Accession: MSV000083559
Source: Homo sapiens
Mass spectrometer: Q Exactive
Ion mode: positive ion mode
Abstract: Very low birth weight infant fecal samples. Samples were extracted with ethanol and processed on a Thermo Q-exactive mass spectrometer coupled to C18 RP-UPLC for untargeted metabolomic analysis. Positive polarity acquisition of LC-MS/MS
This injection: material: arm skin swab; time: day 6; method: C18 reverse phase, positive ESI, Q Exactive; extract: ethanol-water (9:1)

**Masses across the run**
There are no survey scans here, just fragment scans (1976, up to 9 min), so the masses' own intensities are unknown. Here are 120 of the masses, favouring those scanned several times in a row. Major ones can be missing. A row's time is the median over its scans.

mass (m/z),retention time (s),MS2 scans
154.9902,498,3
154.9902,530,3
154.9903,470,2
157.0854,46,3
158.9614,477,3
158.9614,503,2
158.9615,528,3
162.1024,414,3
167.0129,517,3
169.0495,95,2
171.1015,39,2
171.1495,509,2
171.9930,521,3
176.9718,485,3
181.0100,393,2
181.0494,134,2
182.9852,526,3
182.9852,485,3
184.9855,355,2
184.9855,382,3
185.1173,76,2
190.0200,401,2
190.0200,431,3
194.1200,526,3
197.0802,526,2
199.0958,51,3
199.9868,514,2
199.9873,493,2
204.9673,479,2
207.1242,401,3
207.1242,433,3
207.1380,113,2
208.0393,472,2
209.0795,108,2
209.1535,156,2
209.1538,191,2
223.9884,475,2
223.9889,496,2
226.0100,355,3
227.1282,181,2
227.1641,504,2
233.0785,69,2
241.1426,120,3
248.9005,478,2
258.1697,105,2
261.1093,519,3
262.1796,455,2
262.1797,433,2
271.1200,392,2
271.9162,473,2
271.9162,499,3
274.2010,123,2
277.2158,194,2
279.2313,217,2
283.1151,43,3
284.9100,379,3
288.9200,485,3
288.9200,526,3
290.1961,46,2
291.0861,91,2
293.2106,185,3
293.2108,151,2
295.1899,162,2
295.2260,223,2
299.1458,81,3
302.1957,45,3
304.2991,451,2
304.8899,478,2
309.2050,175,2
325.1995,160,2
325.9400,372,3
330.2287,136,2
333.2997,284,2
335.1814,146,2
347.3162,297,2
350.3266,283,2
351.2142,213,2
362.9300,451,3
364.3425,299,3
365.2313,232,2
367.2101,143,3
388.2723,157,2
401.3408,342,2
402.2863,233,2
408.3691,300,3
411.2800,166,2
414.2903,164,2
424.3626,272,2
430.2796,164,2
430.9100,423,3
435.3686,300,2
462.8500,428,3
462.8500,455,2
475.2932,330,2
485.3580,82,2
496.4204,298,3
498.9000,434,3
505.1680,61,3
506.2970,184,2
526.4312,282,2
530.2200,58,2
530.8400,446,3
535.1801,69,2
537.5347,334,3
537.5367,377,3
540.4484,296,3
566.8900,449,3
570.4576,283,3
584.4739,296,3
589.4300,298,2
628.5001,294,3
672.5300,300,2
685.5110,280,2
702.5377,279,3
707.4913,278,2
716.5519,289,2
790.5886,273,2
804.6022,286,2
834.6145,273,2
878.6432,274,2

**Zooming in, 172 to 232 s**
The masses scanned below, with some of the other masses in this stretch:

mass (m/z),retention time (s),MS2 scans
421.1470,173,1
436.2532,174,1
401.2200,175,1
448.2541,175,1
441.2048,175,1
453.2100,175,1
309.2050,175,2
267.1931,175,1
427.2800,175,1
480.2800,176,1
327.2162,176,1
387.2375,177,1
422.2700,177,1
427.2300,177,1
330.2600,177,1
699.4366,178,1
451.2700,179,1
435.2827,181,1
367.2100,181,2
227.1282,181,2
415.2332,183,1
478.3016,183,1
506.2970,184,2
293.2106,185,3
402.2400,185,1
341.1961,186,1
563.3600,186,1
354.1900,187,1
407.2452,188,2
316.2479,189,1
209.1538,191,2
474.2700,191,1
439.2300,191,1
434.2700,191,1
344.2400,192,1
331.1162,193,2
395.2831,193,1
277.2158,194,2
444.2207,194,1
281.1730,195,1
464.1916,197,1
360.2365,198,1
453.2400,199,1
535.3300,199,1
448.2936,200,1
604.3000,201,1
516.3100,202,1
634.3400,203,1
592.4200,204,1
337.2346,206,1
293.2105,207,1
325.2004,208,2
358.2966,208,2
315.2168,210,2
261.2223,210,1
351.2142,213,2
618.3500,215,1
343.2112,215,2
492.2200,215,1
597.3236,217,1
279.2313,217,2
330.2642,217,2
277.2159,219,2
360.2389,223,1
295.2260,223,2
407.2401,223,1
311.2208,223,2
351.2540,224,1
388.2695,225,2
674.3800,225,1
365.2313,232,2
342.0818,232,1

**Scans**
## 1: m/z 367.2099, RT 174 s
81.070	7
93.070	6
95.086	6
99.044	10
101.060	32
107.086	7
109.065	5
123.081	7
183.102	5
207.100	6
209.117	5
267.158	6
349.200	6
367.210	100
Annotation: Likely formula C20H30O6 ([M+H]+, ion C20H31O6+). This scan alone may not settle the call. Estimated probability 0.76.
Peak assignments: 367.210 = C20H31O6+ (precursor) | 349.200 = C20H29O5+ (loss of H2O) | 267.158 = C15H23O4+ (loss of C5H8O2) | 209.117 = C12H17O3+ (loss of C8H14O3) | 207.100 = C12H15O3+ (loss of C8H16O3) | 183.102 = C10H15O3+ (loss of C10H16O3) | 109.065 = C7H9O+ | 107.086 = C8H11+ | 101.060 = C5H9O2+ | 99.044 = C5H7O2+ | 95.086 = C7H11+ | 93.070 = C7H9+ | 81.070 = C6H9+

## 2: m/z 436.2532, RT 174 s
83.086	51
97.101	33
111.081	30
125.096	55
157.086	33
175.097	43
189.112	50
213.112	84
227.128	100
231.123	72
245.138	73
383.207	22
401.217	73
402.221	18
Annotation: Best ion formula, uncertain: C20H38NO9+.
Peak assignments: 401.217 = C20H33O8+ (loss of H2O + NH3) | 383.207 = C20H31O7+ (loss of 2 H2O + NH3) | 245.138 = C12H21O5+ (loss of C8H17NO4) | 231.123 = C11H19O5+ | 227.128 = C12H19O4+ | 213.112 = C11H17O4+ | 189.112 = C9H17O4+ | 175.097 = C8H15O4+ | 157.086 = C8H13O3+ | 125.096 = C8H13O+ | 111.081 = C7H11O+ | 97.101 = C7H13+ | 83.086 = C6H11+

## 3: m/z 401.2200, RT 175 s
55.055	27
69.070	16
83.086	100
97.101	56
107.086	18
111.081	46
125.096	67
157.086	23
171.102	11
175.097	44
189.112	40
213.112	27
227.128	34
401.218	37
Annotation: Best ion formula, uncertain: C20H33O8+. Estimated probability 0.70.
Peak assignments: 401.218 = C20H33O8+ (precursor) | 227.128 = C12H19O4+ (loss of C8H14O4) | 213.112 = C11H17O4+ (loss of C9H16O4) | 189.112 = C9H17O4+ | 175.097 = C8H15O4+ | 171.102 = C9H15O3+ | 157.086 = C8H13O3+ | 125.096 = C8H13O+ | 111.081 = C7H11O+ | 107.086 = C8H11+ | 97.101 = C7H13+ | 83.086 = C6H11+ | 69.070 = C5H9+ | 55.055 = C4H7+

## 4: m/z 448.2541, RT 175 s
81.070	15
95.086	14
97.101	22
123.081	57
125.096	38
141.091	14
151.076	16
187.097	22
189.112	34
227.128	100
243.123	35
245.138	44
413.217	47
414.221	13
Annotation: Best ion formula, uncertain: C21H38NO9+.
Peak assignments: 413.217 = C21H33O8+ (loss of H2O + NH3) | 245.138 = C12H21O5+ | 243.123 = C12H19O5+ | 227.128 = C12H19O4+ | 189.112 = C9H17O4+ | 187.097 = C9H15O4+ | 151.076 = C9H11O2+ | 141.091 = C8H13O2+ | 125.096 = C8H13O+ | 97.101 = C7H13+ | 95.086 = C7H11+ | 81.070 = C6H9+

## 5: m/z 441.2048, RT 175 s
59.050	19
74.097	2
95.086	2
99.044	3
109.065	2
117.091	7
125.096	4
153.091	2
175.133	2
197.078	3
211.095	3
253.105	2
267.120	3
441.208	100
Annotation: Small ions: 95.086 C7H11+, 74.097 C4H12N+, 59.050 C3H7O+.

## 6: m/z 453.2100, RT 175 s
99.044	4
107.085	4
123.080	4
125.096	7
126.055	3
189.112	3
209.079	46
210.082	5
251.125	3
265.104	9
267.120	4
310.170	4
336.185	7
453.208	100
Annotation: Best ion formula, uncertain: C21H34NaO9+. Estimated probability 0.61.
Peak assignments: 453.208 = C21H34NaO9+ (precursor) | 267.120 = C12H20NaO5+ (loss of C9H14O4) | 265.104 = C12H18NaO5+ (loss of C9H16O4) | 251.125 = C12H20NaO4+ | 209.079 = C9H14NaO4+ | 189.112 = C9H17O4+ | 125.096 = C8H13O+ | 107.085 = C8H11+ | 99.044 = C5H7O2+

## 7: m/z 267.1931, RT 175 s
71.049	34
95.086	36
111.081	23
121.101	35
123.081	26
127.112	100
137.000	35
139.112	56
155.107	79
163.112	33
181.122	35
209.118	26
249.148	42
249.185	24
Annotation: Likely formula C16H26O3 ([M+H]+, ion C16H27O3+). Estimated probability 0.79.
Peak assignments: 249.185 = C16H25O2+ (loss of H2O) | 209.118 = C12H17O3+ (loss of C4H10) | 181.122 = C11H17O2+ (loss of C5H10O) | 163.112 = C11H15O+ (loss of C5H12O2) | 155.107 = C9H15O2+ (loss of C7H12O) | 139.112 = C9H15O+ (loss of C7H12O2) | 127.112 = C8H15O+ (loss of C8H12O2) | 121.101 = C9H13+ (loss of C7H14O3) | 111.081 = C7H11O+ (loss of C9H16O2) | 95.086 = C7H11+ (loss of C9H16O3) | 71.049 = C4H7O+ (loss of C12H20O2)

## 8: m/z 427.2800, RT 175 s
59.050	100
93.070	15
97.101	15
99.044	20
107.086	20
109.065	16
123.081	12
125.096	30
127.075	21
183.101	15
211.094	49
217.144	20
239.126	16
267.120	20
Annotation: Best ion formula, uncertain: C22H39N2O6+. This scan alone may not settle the call. Estimated probability 0.89.
Peak assignments: 217.144 = C11H21O4+ | 183.101 = C10H15O3+ | 127.075 = C7H11O2+ | 125.096 = C8H13O+ | 109.065 = C7H9O+ | 107.086 = C8H11+ | 99.044 = C5H7O2+ | 97.101 = C7H13+ | 93.070 = C7H9+ | 59.050 = C3H7O+

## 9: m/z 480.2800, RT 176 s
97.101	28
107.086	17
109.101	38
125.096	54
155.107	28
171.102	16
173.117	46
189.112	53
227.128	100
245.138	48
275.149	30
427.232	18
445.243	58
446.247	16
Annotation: Best ion formula, uncertain: C22H42NO10+.
Peak assignments: 445.243 = C22H37O9+ (loss of H2O + NH3) | 427.232 = C22H35O8+ (loss of 2 H2O + NH3) | 275.149 = C13H23O6+ | 245.138 = C12H21O5+ | 227.128 = C12H19O4+ | 189.112 = C9H17O4+ | 173.117 = C9H17O3+ | 171.102 = C9H15O3+ | 155.107 = C9H15O2+ | 125.096 = C8H13O+ | 109.101 = C8H13+ | 107.086 = C8H11+ | 97.101 = C7H13+

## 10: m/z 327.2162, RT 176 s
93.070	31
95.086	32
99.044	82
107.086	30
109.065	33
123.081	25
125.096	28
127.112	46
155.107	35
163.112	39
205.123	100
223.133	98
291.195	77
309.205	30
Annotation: Composition C18H31O5+; not identified further. Estimated probability 0.96.
Peak assignments: 309.205 = C18H29O4+ (loss of H2O) | 291.195 = C18H27O3+ (loss of 2 H2O) | 223.133 = C13H19O3+ (loss of C5H12O2) | 163.112 = C11H15O+ (loss of C7H16O4) | 155.107 = C9H15O2+ (loss of C9H16O3) | 127.112 = C8H15O+ | 125.096 = C8H13O+ | 109.065 = C7H9O+ | 107.086 = C8H11+ | 99.044 = C5H7O2+ | 95.086 = C7H11+ | 93.070 = C7H9+

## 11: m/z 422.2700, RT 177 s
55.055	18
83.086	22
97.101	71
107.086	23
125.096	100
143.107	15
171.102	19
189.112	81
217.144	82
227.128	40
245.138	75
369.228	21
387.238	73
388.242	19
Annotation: Small ions: 107.086 C8H11+, 97.101 C7H13+, 83.086 C6H11+, 55.055 C4H7+.

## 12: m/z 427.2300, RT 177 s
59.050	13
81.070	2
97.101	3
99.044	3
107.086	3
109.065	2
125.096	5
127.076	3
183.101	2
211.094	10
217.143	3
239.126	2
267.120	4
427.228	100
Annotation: Best ion formula, uncertain: C20H36NaO8+.
Peak assignments: 427.228 = C20H36NaO8+ (precursor) | 267.120 = C12H20NaO5+ (loss of C8H16O3) | 239.126 = C11H20NaO4+ (loss of C9H16O4) | 217.143 = C11H21O4+ | 211.094 = C9H16NaO4+ | 183.101 = C10H15O3+ | 127.076 = C7H11O2+ | 125.096 = C8H13O+ | 109.065 = C7H9O+ | 107.086 = C8H11+ | 99.044 = C5H7O2+ | 97.101 = C7H13+ | 81.070 = C6H9+ | 59.050 = C3H7O+

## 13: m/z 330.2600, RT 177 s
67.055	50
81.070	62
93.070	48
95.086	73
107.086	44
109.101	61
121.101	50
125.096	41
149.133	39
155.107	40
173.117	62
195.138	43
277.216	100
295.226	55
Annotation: Small ions: 121.101 C9H13+, 109.101 C8H13+, 107.086 C8H11+, 95.086 C7H11+, 93.070 C7H9+, 81.070 C6H9+, 67.055 C5H7+.

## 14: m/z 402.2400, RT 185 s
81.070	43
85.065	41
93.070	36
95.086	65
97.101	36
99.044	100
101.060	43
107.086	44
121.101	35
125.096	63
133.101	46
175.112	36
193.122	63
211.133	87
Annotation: Ranked ion formulas (unconfirmed): C20H37NO5P+, score 0.13. Small ions: 133.101 C10H13+, 121.101 C9H13+, 107.086 C8H11+, 97.101 C7H13+, 95.086 C7H11+, 93.070 C7H9+, 81.070 C6H9+.

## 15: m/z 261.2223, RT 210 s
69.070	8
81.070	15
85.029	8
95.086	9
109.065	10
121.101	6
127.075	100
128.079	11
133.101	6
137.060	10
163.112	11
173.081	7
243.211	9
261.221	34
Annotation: Composition C18H29O+; not identified further. Some main peaks are unassigned, so the spectrum may be mixed.

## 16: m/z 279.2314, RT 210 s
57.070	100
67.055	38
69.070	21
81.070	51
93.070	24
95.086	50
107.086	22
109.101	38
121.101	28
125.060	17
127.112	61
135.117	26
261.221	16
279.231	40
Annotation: Composition C18H31O2+; not identified further. Estimated probability 1.00.
Peak assignments: 279.231 = C18H31O2+ (precursor) | 261.221 = C18H29O+ (loss of H2O) | 135.117 = C10H15+ (loss of C8H16O2) | 127.112 = C8H15O+ (loss of C10H16O) | 125.060 = C7H9O2+ (loss of C11H22) | 121.101 = C9H13+ (loss of C9H18O2) | 109.101 = C8H13+ (loss of C10H18O2) | 107.086 = C8H11+ (loss of C10H20O2) | 95.086 = C7H11+ (loss of C11H20O2) | 93.070 = C7H9+ (loss of C11H22O2) | 81.070 = C6H9+ (loss of C12H22O2) | 69.070 = C5H9+ | 67.055 = C5H7+ | 57.070 = C4H9+

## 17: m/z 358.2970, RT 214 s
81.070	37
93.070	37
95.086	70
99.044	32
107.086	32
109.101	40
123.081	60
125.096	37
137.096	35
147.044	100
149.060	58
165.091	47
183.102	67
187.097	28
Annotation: Best ion formula, uncertain: C20H40NO4+. This scan alone may not settle the call. Estimated probability 0.81.
Peak assignments: 187.097 = C9H15O4+ (loss of C11H25N) | 183.102 = C10H15O3+ | 165.091 = C10H13O2+ | 149.060 = C9H9O2+ | 137.096 = C9H13O+ | 125.096 = C8H13O+ | 109.101 = C8H13+ | 107.086 = C8H11+ | 99.044 = C5H7O2+ | 95.086 = C7H11+ | 93.070 = C7H9+ | 81.070 = C6H9+

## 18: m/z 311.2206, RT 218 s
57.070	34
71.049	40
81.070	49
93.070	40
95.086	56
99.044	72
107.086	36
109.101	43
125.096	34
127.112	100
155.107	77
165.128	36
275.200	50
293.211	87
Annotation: Composition C18H31O4+; not identified further. Estimated probability 1.00.
Peak assignments: 293.211 = C18H29O3+ (loss of H2O) | 275.200 = C18H27O2+ (loss of 2 H2O) | 165.128 = C11H17O+ (loss of C7H14O3) | 155.107 = C9H15O2+ (loss of C9H16O2) | 127.112 = C8H15O+ (loss of C10H16O3) | 125.096 = C8H13O+ (loss of C10H18O3) | 109.101 = C8H13+ | 107.086 = C8H11+ | 99.044 = C5H7O2+ | 95.086 = C7H11+ | 93.070 = C7H9+ | 81.070 = C6H9+ | 71.049 = C4H7O+ | 57.070 = C4H9+

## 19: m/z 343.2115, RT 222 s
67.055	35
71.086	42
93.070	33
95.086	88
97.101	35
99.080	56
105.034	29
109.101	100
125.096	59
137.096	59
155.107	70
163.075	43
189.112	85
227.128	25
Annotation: Composition C18H31O6+; not identified further. Estimated probability 0.96.
Peak assignments: 227.128 = C12H19O4+ (loss of C6H12O2) | 189.112 = C9H17O4+ (loss of C9H14O2) | 163.075 = C10H11O2+ | 155.107 = C9H15O2+ (loss of C9H16O4) | 137.096 = C9H13O+ | 125.096 = C8H13O+ | 109.101 = C8H13+ | 105.034 = C7H5O+ | 99.080 = C6H11O+ | 97.101 = C7H13+ | 95.086 = C7H11+ | 93.070 = C7H9+ | 71.086 = C5H11+ | 67.055 = C5H7+

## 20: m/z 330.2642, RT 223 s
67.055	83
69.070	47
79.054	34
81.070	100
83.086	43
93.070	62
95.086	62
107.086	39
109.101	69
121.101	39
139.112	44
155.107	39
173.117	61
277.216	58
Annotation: Likely formula C18H32O4 ([M+NH4]+, ion C18H36NO4+). Estimated probability 0.99.
Peak assignments: 277.216 = C18H29O2+ (loss of 2 H2O + NH3) | 173.117 = C9H17O3+ (loss of C9H19NO) | 155.107 = C9H15O2+ (loss of C9H21NO2) | 139.112 = C9H15O+ (loss of C9H21NO3) | 121.101 = C9H13+ | 109.101 = C8H13+ | 107.086 = C8H11+ | 95.086 = C7H11+ | 93.070 = C7H9+ | 83.086 = C6H11+ | 81.070 = C6H9+ | 79.054 = C6H7+ | 69.070 = C5H9+ | 67.055 = C5H7+

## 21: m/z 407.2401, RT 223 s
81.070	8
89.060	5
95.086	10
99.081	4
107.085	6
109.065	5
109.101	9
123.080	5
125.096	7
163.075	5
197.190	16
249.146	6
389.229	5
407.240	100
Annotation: Best ion formula, uncertain: C21H36NaO6+. Estimated probability 0.64.
Peak assignments: 407.240 = C21H36NaO6+ (precursor) | 389.229 = C21H34NaO5+ (loss of H2O) | 249.146 = C13H22NaO3+ (loss of C8H14O3) | 197.190 = C13H25O+ | 163.075 = C10H11O2+ | 125.096 = C8H13O+ | 109.101 = C8H13+ | 109.065 = C7H9O+ | 107.085 = C8H11+ | 99.081 = C6H11O+ | 95.086 = C7H11+ | 81.070 = C6H9+

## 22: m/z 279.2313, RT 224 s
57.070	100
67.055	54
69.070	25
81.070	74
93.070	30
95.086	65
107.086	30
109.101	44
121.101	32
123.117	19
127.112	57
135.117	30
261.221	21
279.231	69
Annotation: Composition C18H31O2+; not identified further. Estimated probability 1.00.
Peak assignments: 279.231 = C18H31O2+ (precursor) | 261.221 = C18H29O+ (loss of H2O) | 135.117 = C10H15+ (loss of C8H16O2) | 127.112 = C8H15O+ (loss of C10H16O) | 123.117 = C9H15+ (loss of C9H16O2) | 121.101 = C9H13+ (loss of C9H18O2) | 109.101 = C8H13+ (loss of C10H18O2) | 107.086 = C8H11+ (loss of C10H20O2) | 95.086 = C7H11+ (loss of C11H20O2) | 93.070 = C7H9+ (loss of C11H22O2) | 81.070 = C6H9+ (loss of C12H22O2) | 69.070 = C5H9+ | 67.055 = C5H7+ | 57.070 = C4H9+

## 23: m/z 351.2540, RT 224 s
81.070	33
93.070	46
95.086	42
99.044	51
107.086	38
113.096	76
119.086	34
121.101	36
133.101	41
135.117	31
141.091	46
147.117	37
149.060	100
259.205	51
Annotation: Likely formula C21H34O4 ([M+H]+, ion C21H35O4+). Estimated probability 0.89.
Peak assignments: 259.205 = C18H27O+ (loss of C3H8O3) | 149.060 = C9H9O2+ | 147.117 = C11H15+ | 141.091 = C8H13O2+ | 135.117 = C10H15+ | 133.101 = C10H13+ | 121.101 = C9H13+ | 119.086 = C9H11+ | 113.096 = C7H13O+ | 107.086 = C8H11+ | 99.044 = C5H7O2+ | 95.086 = C7H11+ | 93.070 = C7H9+ | 81.070 = C6H9+

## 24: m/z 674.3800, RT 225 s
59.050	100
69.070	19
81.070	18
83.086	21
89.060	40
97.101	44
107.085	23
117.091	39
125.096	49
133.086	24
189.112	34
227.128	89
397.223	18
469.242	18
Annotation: Best ion formula, uncertain: C31H53N7NaO8+. This spectrum alone may not be enough to confirm it. Estimated probability 0.64.
Peak assignments: 125.096 = C8H13O+ | 117.091 = C6H13O2+ | 107.085 = C8H11+ | 97.101 = C7H13+ | 83.086 = C6H11+ | 81.070 = C6H9+ | 69.070 = C5H9+ | 59.050 = C3H7O+

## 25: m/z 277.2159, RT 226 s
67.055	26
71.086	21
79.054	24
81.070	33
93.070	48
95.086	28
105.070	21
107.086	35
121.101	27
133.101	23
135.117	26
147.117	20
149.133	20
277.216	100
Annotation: Comes out with scan 20, and together they fit one molecule, C18H32O4, as [M+NH4]+ there and [M+H-2H2O]+ here. That would make the ion C18H29O2+.
Peak assignments: 277.216 = C18H29O2+ (precursor) | 149.133 = C11H17+ (loss of C7H12O2) | 147.117 = C11H15+ (loss of C7H14O2) | 135.117 = C10H15+ (loss of C8H14O2) | 133.101 = C10H13+ (loss of C8H16O2) | 121.101 = C9H13+ (loss of C9H16O2) | 107.086 = C8H11+ (loss of C10H18O2) | 105.070 = C8H9+ (loss of C10H20O2) | 95.086 = C7H11+ (loss of C11H18O2) | 93.070 = C7H9+ (loss of C11H20O2) | 81.070 = C6H9+ (loss of C12H20O2) | 79.054 = C6H7+ (loss of C12H22O2) | 71.086 = C5H11+ | 67.055 = C5H7+

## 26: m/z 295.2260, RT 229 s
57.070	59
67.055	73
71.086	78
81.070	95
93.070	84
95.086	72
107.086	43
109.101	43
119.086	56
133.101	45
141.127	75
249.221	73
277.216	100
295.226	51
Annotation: Tentatively the lipid FA 18:3;O (C18H30O3, [M+H]+). Estimated probability 0.54.
Peak assignments: 295.226 = C18H31O3+ (precursor) | 277.216 = C18H29O2+ (loss of H2O) | 249.221 = C17H29O+ (loss of CH2O2) | 141.127 = C9H17O+ (loss of C9H14O2) | 133.101 = C10H13+ (loss of C8H18O3) | 119.086 = C9H11+ (loss of C9H20O3) | 109.101 = C8H13+ (loss of C10H18O3) | 107.086 = C8H11+ (loss of C10H20O3) | 95.086 = C7H11+ | 93.070 = C7H9+ | 81.070 = C6H9+ | 71.086 = C5H11+ | 67.055 = C5H7+ | 57.070 = C4H9+

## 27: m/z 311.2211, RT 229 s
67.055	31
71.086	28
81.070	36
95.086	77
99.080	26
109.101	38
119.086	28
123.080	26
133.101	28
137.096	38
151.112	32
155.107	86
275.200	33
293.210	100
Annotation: Composition C18H31O4+; not identified further. Estimated probability 1.00.
Peak assignments: 293.210 = C18H29O3+ (loss of H2O) | 275.200 = C18H27O2+ (loss of 2 H2O) | 155.107 = C9H15O2+ (loss of C9H16O2) | 151.112 = C10H15O+ (loss of C8H16O3) | 137.096 = C9H13O+ (loss of C9H18O3) | 133.101 = C10H13+ (loss of C8H18O4) | 119.086 = C9H11+ (loss of C9H20O4) | 109.101 = C8H13+ | 99.080 = C6H11O+ | 95.086 = C7H11+ | 81.070 = C6H9+ | 71.086 = C5H11+ | 67.055 = C5H7+

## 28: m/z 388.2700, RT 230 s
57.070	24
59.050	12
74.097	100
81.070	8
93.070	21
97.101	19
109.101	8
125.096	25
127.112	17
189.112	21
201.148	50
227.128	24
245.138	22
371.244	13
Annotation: Best ion formula, uncertain: C20H38NO6+. Estimated probability 0.78.
Peak assignments: 371.244 = C20H35O6+ (loss of NH3) | 245.138 = C12H21O5+ (loss of C8H17NO) | 227.128 = C12H19O4+ (loss of C8H19NO2) | 201.148 = C11H21O3+ (loss of C9H17NO3) | 189.112 = C9H17O4+ (loss of C11H21NO2) | 127.112 = C8H15O+ | 125.096 = C8H13O+ | 109.101 = C8H13+ | 97.101 = C7H13+ | 93.070 = C7H9+ | 81.070 = C6H9+ | 59.050 = C3H7O+ | 57.070 = C4H9+

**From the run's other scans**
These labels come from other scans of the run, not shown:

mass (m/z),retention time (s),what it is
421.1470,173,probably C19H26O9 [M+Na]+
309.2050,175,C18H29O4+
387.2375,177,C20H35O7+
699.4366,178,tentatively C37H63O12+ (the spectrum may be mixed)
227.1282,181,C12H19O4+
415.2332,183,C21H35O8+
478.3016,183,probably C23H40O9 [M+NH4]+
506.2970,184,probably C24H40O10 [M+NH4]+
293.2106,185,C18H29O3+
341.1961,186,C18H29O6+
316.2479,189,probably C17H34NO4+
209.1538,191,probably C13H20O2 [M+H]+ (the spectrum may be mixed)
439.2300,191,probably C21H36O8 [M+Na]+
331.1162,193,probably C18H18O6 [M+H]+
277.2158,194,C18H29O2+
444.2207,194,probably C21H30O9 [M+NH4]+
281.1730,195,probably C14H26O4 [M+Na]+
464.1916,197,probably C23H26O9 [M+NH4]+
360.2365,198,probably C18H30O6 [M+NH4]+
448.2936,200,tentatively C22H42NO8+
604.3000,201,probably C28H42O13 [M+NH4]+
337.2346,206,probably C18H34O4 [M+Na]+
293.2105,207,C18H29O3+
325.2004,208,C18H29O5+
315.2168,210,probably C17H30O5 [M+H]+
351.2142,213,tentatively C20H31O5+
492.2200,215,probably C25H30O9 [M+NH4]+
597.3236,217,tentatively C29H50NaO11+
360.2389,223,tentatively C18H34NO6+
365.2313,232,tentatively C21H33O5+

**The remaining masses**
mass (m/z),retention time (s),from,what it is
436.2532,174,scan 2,tentatively C20H38NO9+
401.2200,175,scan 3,tentatively C20H33O8+
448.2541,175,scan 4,tentatively C21H38NO9+
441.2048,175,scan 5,no label
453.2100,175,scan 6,tentatively C21H34NaO9+
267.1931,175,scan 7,probably C16H26O3 [M+H]+
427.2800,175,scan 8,tentatively C22H39N2O6+
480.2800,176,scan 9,tentatively C22H42NO10+
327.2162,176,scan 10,C18H31O5+
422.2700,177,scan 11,no label
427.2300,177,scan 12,tentatively C20H36NaO8+
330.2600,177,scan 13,no label
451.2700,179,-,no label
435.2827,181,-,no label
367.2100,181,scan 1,probably C20H30O6 [M+H]+
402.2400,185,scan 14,no label
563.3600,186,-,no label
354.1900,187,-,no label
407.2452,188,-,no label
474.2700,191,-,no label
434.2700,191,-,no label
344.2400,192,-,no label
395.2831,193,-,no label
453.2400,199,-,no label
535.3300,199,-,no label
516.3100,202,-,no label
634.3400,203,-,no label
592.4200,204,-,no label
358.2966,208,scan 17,tentatively C20H40NO4+
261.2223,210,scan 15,probably C18H29O+ (the spectrum may be mixed)
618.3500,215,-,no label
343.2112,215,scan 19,C18H31O6+
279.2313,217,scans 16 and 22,C18H31O2+
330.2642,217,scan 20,probably C18H32O4 [M+NH4]+
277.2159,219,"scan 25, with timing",probably [M+H-H2O]+ of the molecule that gives 295.2260 (tentatively FA 18:3;O)
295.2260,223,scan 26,"tentatively FA 18:3;O, C18H30O3 [M+H]+"
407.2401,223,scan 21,tentatively C21H36NaO6+
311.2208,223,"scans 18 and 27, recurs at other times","C18H31O4+ (perhaps background, or a peak's tail)"
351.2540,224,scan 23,probably C21H34O4 [M+H]+
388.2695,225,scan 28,tentatively C20H38NO6+
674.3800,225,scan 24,tentatively C31H53N7NaO8+
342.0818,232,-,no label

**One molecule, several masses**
- At 223 s, 2 masses probably come from one molecule, tentatively FA 18:3;O (C18H30O3): 295.2260 [M+H]+ and 277.2159 [M+H-H2O]+.